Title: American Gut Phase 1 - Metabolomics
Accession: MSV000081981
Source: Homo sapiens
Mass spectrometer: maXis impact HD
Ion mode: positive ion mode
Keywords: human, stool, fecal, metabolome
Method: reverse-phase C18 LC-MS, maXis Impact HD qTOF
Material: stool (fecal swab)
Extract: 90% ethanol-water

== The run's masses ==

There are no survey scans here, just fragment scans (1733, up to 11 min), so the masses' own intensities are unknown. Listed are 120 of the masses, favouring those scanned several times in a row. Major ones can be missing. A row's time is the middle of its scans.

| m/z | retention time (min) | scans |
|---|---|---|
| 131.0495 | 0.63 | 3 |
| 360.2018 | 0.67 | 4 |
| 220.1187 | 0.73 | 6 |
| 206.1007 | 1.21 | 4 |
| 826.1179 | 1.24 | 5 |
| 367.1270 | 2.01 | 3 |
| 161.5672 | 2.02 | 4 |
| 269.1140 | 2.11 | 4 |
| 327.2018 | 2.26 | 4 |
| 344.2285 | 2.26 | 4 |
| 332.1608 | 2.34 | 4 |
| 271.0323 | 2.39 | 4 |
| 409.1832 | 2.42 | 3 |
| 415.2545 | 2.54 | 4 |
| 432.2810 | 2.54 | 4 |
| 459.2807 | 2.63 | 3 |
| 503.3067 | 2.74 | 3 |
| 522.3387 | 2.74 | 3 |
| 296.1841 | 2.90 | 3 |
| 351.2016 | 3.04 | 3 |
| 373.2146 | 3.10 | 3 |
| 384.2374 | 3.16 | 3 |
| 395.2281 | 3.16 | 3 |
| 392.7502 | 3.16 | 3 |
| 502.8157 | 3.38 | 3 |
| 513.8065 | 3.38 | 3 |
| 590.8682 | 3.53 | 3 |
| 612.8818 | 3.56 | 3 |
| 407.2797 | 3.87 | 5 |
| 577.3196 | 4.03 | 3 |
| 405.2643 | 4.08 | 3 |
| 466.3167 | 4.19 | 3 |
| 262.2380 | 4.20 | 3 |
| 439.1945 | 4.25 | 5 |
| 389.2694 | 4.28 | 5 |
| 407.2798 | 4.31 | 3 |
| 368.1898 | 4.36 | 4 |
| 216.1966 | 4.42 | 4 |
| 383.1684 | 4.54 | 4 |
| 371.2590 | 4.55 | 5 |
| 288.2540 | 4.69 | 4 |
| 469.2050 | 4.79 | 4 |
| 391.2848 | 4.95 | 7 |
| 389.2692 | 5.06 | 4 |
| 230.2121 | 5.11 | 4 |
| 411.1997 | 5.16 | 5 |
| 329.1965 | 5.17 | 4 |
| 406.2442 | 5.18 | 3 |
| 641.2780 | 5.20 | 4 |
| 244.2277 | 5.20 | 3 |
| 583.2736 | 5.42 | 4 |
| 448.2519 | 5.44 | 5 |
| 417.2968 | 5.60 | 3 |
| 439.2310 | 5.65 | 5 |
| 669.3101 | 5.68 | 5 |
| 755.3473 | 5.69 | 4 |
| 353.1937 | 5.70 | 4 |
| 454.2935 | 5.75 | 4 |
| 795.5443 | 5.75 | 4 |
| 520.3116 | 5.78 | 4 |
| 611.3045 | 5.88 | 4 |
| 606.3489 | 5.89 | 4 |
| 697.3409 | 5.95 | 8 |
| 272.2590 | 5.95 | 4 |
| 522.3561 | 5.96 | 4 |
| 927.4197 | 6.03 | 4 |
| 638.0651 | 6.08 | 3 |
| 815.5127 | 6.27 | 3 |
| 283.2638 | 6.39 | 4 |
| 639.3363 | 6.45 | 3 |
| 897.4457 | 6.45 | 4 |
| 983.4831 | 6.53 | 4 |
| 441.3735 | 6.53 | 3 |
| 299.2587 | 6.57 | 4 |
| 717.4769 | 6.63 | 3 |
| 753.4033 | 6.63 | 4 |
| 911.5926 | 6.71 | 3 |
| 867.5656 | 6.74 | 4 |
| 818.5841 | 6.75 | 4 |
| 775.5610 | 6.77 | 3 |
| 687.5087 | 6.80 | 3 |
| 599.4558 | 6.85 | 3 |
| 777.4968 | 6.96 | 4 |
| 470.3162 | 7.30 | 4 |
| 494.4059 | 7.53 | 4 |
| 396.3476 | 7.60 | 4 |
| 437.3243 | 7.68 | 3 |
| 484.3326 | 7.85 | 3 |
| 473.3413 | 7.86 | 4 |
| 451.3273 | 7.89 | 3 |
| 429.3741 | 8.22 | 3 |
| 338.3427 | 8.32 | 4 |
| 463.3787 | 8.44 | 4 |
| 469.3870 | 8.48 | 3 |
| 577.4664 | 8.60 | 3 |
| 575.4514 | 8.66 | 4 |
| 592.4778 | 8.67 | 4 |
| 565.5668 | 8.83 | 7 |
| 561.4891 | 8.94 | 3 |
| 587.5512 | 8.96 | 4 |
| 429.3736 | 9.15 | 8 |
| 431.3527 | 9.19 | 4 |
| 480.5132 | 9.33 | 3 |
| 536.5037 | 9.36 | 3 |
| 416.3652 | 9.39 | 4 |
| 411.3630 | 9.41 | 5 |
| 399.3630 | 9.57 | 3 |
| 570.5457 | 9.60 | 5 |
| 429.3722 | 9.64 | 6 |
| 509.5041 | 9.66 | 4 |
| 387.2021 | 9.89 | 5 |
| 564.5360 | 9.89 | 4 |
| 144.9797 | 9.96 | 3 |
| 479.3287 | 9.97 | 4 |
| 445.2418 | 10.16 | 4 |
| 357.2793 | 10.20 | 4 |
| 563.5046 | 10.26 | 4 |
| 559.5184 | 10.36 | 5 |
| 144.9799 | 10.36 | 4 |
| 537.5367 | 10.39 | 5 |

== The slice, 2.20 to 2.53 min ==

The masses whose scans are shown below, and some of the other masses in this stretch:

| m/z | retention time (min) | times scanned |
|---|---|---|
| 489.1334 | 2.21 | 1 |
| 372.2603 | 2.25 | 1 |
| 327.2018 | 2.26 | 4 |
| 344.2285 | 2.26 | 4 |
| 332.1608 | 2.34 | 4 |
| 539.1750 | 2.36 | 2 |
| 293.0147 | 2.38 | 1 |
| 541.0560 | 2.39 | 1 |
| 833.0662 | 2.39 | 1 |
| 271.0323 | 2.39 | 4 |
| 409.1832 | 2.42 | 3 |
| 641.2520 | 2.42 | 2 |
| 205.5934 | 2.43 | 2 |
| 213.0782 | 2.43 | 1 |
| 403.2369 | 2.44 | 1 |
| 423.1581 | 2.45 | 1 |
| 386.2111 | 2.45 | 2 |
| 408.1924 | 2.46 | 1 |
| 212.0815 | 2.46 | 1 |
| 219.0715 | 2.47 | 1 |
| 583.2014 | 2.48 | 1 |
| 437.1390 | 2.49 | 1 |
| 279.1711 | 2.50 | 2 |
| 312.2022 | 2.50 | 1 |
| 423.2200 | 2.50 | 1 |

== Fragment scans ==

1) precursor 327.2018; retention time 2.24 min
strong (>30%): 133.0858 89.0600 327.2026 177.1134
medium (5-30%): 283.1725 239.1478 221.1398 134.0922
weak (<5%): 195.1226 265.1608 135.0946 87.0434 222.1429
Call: [M+H]+ of C14H30O8: heptaethylene glycol, OCCOCCOCCOCCOCCOCCOCCO. Likely class: Organooxygen compounds. A better scan would help confirm this.
Peak formulas, by exact mass: 327.2026 precursor | 177.1134 C8H17O4+ from *CCOCCOCCOCCO | 133.0858 C6H13O3+ from *CCOCCOCCO | 89.0600 C4H9O2+ from *CCOCCO
Possible structures for C14H30O8 [M+H]+ (probability): heptaethylene glycol, OCCOCCOCCOCCOCCOCCOCCO 92% | not listed 8%

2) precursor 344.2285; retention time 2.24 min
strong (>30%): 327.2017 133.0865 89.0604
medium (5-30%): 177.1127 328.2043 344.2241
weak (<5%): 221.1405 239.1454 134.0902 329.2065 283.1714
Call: Comes out with scan 1, and together they fit one molecule, C14H30O8, as [M+H]+ there and [M+NH4]+ here. [M+NH4]+ of C14H30O8: heptaethylene glycol, OCCOCCOCCOCCOCCOCCOCCO. Likely class: Organooxygen compounds.
Peak formulas, by exact mass: 327.2017 C14H31O8+ loss of NH3 | 177.1127 C8H17O4+ from *CCOCCOCCOCCO | 133.0865 C6H13O3+ from *CCOCCOCCO | 89.0604 C4H9O2+ from *CCOCCO
Possible structures for C14H30O8 [M+NH4]+ (probability): heptaethylene glycol, OCCOCCOCCOCCOCCOCCOCCO 97% | not listed 3%

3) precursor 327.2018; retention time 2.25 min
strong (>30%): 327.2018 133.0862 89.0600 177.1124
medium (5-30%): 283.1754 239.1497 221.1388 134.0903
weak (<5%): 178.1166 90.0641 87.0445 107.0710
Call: Composition C14H31O8+; not identified further. Likely class: Organooxygen compounds.
Peak formulas, by exact mass: 327.2018 precursor | 283.1754 C12H27O7+ loss of C2H4O | 239.1497 C10H23O6+ loss of C4H8O2 | 221.1388 C10H21O5+ | 177.1124 C8H17O4+ | 133.0862 C6H13O3+ | 89.0600 C4H9O2+

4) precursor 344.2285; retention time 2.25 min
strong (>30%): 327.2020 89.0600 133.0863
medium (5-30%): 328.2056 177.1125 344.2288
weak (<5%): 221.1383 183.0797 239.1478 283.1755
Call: Comes out with scan 1, and the two masses fit one molecule, C14H30O8, as [M+H]+ there and [M+NH4]+ here. [M+NH4]+ of C14H30O8: heptaethylene glycol, OCCOCCOCCOCCOCCOCCOCCO. Likely class: Organooxygen compounds.
Peak formulas, by exact mass: 344.2288 precursor | 327.2020 C14H31O8+ loss of NH3 | 177.1125 C8H17O4+ from *CCOCCOCCOCCO | 133.0863 C6H13O3+ from *CCOCCOCCO | 89.0600 C4H9O2+ from *CCOCCO
Possible structures for C14H30O8 [M+NH4]+ (probability): heptaethylene glycol, OCCOCCOCCOCCOCCOCCOCCO 97% | not listed 3%

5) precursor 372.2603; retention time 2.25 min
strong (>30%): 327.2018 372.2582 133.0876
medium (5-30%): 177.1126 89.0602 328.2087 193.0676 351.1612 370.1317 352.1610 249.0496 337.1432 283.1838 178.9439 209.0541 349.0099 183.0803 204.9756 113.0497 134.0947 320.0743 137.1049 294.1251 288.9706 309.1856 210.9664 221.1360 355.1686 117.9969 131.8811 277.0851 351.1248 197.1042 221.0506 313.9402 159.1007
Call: Mass differences fit C2H7N to 327.2018. Low-mass fragments fit 89.0602 C4H9O2+. No formula scored well. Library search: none.

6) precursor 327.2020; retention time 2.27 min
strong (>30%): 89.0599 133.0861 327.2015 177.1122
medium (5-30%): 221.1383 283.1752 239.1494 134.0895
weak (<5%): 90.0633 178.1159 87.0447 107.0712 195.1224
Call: Composition C14H31O8+; not identified further. Likely class: Organooxygen compounds.
Peak formulas, by exact mass: 327.2015 precursor | 283.1752 C12H27O7+ loss of C2H4O | 239.1494 C10H23O6+ loss of C4H8O2 | 221.1383 C10H21O5+ | 177.1122 C8H17O4+ | 133.0861 C6H13O3+ | 89.0599 C4H9O2+

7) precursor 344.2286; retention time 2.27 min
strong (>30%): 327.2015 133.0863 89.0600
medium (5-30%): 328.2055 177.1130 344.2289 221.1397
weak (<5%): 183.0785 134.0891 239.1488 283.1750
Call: Comes out with scan 1, and the two masses fit one molecule, C14H30O8, as [M+H]+ there and [M+NH4]+ here. [M+NH4]+ of C14H30O8: heptaethylene glycol, OCCOCCOCCOCCOCCOCCOCCO. Likely class: Organooxygen compounds.
Peak formulas, by exact mass: 344.2289 precursor | 327.2015 C14H31O8+ loss of NH3 | 177.1130 C8H17O4+ from *CCOCCOCCOCCO | 133.0863 C6H13O3+ from *CCOCCOCCO | 89.0600 C4H9O2+ from *CCOCCO
Possible structures for C14H30O8 [M+NH4]+ (probability): heptaethylene glycol, OCCOCCOCCOCCOCCOCCOCCO 97% | not listed 3%

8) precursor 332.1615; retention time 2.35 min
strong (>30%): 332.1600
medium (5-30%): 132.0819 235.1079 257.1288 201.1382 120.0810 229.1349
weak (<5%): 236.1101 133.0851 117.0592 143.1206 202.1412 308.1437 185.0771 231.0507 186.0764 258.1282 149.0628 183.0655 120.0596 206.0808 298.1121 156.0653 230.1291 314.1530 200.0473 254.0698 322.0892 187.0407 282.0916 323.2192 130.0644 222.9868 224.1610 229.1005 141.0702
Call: Mass differences fit C2H5NO2 to 257.1288. Low-mass fragments fit 141.0702 C11H9+, 120.0810 C8H10N+. No formula scored well. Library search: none.

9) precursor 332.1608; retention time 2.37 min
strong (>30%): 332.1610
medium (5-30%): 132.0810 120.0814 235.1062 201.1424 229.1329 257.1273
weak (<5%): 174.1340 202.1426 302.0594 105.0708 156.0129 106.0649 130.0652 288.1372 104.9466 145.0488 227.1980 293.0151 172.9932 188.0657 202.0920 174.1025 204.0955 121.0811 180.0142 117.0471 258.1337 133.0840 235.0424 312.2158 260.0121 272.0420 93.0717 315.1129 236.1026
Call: Best ion formula, uncertain: C17H22N3O4+.

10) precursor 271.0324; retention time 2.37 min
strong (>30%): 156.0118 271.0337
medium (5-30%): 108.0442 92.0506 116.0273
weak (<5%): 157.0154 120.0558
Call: Level 2: sulfamethizole | C9H10N4O2S2 | [M+H]+ | O=S(=O)(Nc1nnc(C)s1)c1ccc(N)cc1. Class: Benzene and substituted derivatives.
Peak formulas, by exact mass: 271.0337 precursor | 156.0118 C6H6NO2S+ from *S(=O)(=O)c1ccc(N)cc1 | 116.0273 C3H6N3S+ | 108.0442 C6H6NO+ | 92.0506 C6H6N+ from *c1ccc(N)cc1

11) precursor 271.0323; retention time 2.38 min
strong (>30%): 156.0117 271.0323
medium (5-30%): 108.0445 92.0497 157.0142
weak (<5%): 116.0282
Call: sulfamethizole, C9H10N4O2S2, [M+H]+, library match (level 2). SMILES Cc1nnc(NS(=O)(=O)c2ccc(N)cc2)s1. (Benzenoids > Benzene and substituted derivatives).
Peak formulas, by exact mass: 271.0323 precursor | 156.0117 C6H6NO2S+ from *S(=O)(=O)c1ccc(N)cc1 | 116.0282 C3H6N3S+ | 108.0445 C6H6NO+ | 92.0497 C6H6N+ from *c1ccc(N)cc1

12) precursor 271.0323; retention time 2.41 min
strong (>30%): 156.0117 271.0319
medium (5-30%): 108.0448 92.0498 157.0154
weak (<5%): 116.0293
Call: sulfamethizole, C9H10N4O2S2, [M+H]+, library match (level 2). SMILES Cc1nnc(NS(=O)(=O)c2ccc(N)cc2)s1. (Benzenoids > Benzene and substituted derivatives).
Peak formulas, by exact mass: 271.0319 precursor | 156.0117 C6H6NO2S+ from *S(=O)(=O)c1ccc(N)cc1 | 108.0448 C6H6NO+ | 92.0498 C6H6N+ from *c1ccc(N)cc1

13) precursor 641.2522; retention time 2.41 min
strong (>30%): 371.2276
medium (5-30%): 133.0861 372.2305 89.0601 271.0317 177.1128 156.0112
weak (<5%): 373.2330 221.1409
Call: Low-mass fragments fit 133.0861 C6H13O3+, 89.0601 C4H9O2+. No formula scored well. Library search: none.

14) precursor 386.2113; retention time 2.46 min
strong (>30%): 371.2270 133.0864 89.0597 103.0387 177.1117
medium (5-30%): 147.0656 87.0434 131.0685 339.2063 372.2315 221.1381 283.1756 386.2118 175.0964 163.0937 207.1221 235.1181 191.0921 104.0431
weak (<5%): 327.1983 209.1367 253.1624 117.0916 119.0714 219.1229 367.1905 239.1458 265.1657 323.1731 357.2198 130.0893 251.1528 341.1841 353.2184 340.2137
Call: Probably not a sample metabolite as such: magnesium adduct ion, MgC13H34N2O9+.

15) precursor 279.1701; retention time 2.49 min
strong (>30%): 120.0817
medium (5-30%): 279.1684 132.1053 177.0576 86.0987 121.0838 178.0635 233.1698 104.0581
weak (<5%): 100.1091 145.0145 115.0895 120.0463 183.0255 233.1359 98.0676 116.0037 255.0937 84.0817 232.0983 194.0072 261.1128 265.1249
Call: C15H23N2O3+; most likely C15H22N2O3 as [M+H]+. No structure assigned. A better scan would help confirm this.
Peak formulas, by exact mass: 279.1684 precursor | 120.0817 C8H10N+

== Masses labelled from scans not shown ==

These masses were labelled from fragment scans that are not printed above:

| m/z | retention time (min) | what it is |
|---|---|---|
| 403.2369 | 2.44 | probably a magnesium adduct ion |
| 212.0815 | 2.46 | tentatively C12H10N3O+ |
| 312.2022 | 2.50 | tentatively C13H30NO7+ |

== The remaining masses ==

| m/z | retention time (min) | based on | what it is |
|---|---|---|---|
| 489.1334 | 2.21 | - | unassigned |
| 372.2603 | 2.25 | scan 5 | unassigned |
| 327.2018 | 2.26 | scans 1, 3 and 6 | likely heptaethylene glycol, C14H30O8 [M+H]+, usually a lab contaminant |
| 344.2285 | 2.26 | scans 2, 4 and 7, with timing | probably [M+NH4]+ of the molecule that gives 327.2018 (likely heptaethylene glycol), usually a lab contaminant |
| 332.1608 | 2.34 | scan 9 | tentatively C17H22N3O4+ |
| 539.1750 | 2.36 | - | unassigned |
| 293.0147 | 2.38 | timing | probably [M+Na]+ of the molecule that gives 271.0323 (putatively sulfamethizole), often an added standard |
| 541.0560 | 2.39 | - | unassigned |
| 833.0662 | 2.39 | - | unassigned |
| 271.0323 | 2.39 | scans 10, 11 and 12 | putatively sulfamethizole, C9H10N4O2S2 [M+H]+, often an added standard |
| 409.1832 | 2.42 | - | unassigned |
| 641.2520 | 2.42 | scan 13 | unassigned |
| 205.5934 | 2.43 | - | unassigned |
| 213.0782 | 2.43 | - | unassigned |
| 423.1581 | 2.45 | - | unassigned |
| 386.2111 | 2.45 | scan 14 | probably a magnesium adduct ion |
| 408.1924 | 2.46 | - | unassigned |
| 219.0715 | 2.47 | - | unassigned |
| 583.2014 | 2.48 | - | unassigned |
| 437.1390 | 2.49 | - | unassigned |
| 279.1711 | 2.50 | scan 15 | probably C15H22N2O3 [M+H]+ |
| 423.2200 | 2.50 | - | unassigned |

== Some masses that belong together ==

- At 2.26 min, 2 masses probably come from one molecule, likely heptaethylene glycol (C14H30O8), usually a lab contaminant: 327.2018 [M+H]+ and 344.2285 [M+NH4]+.
- At 2.39 min, 2 masses probably come from one molecule, putatively sulfamethizole (C9H10N4O2S2), often an added standard: 271.0323 [M+H]+ and 293.0147 [M+Na]+.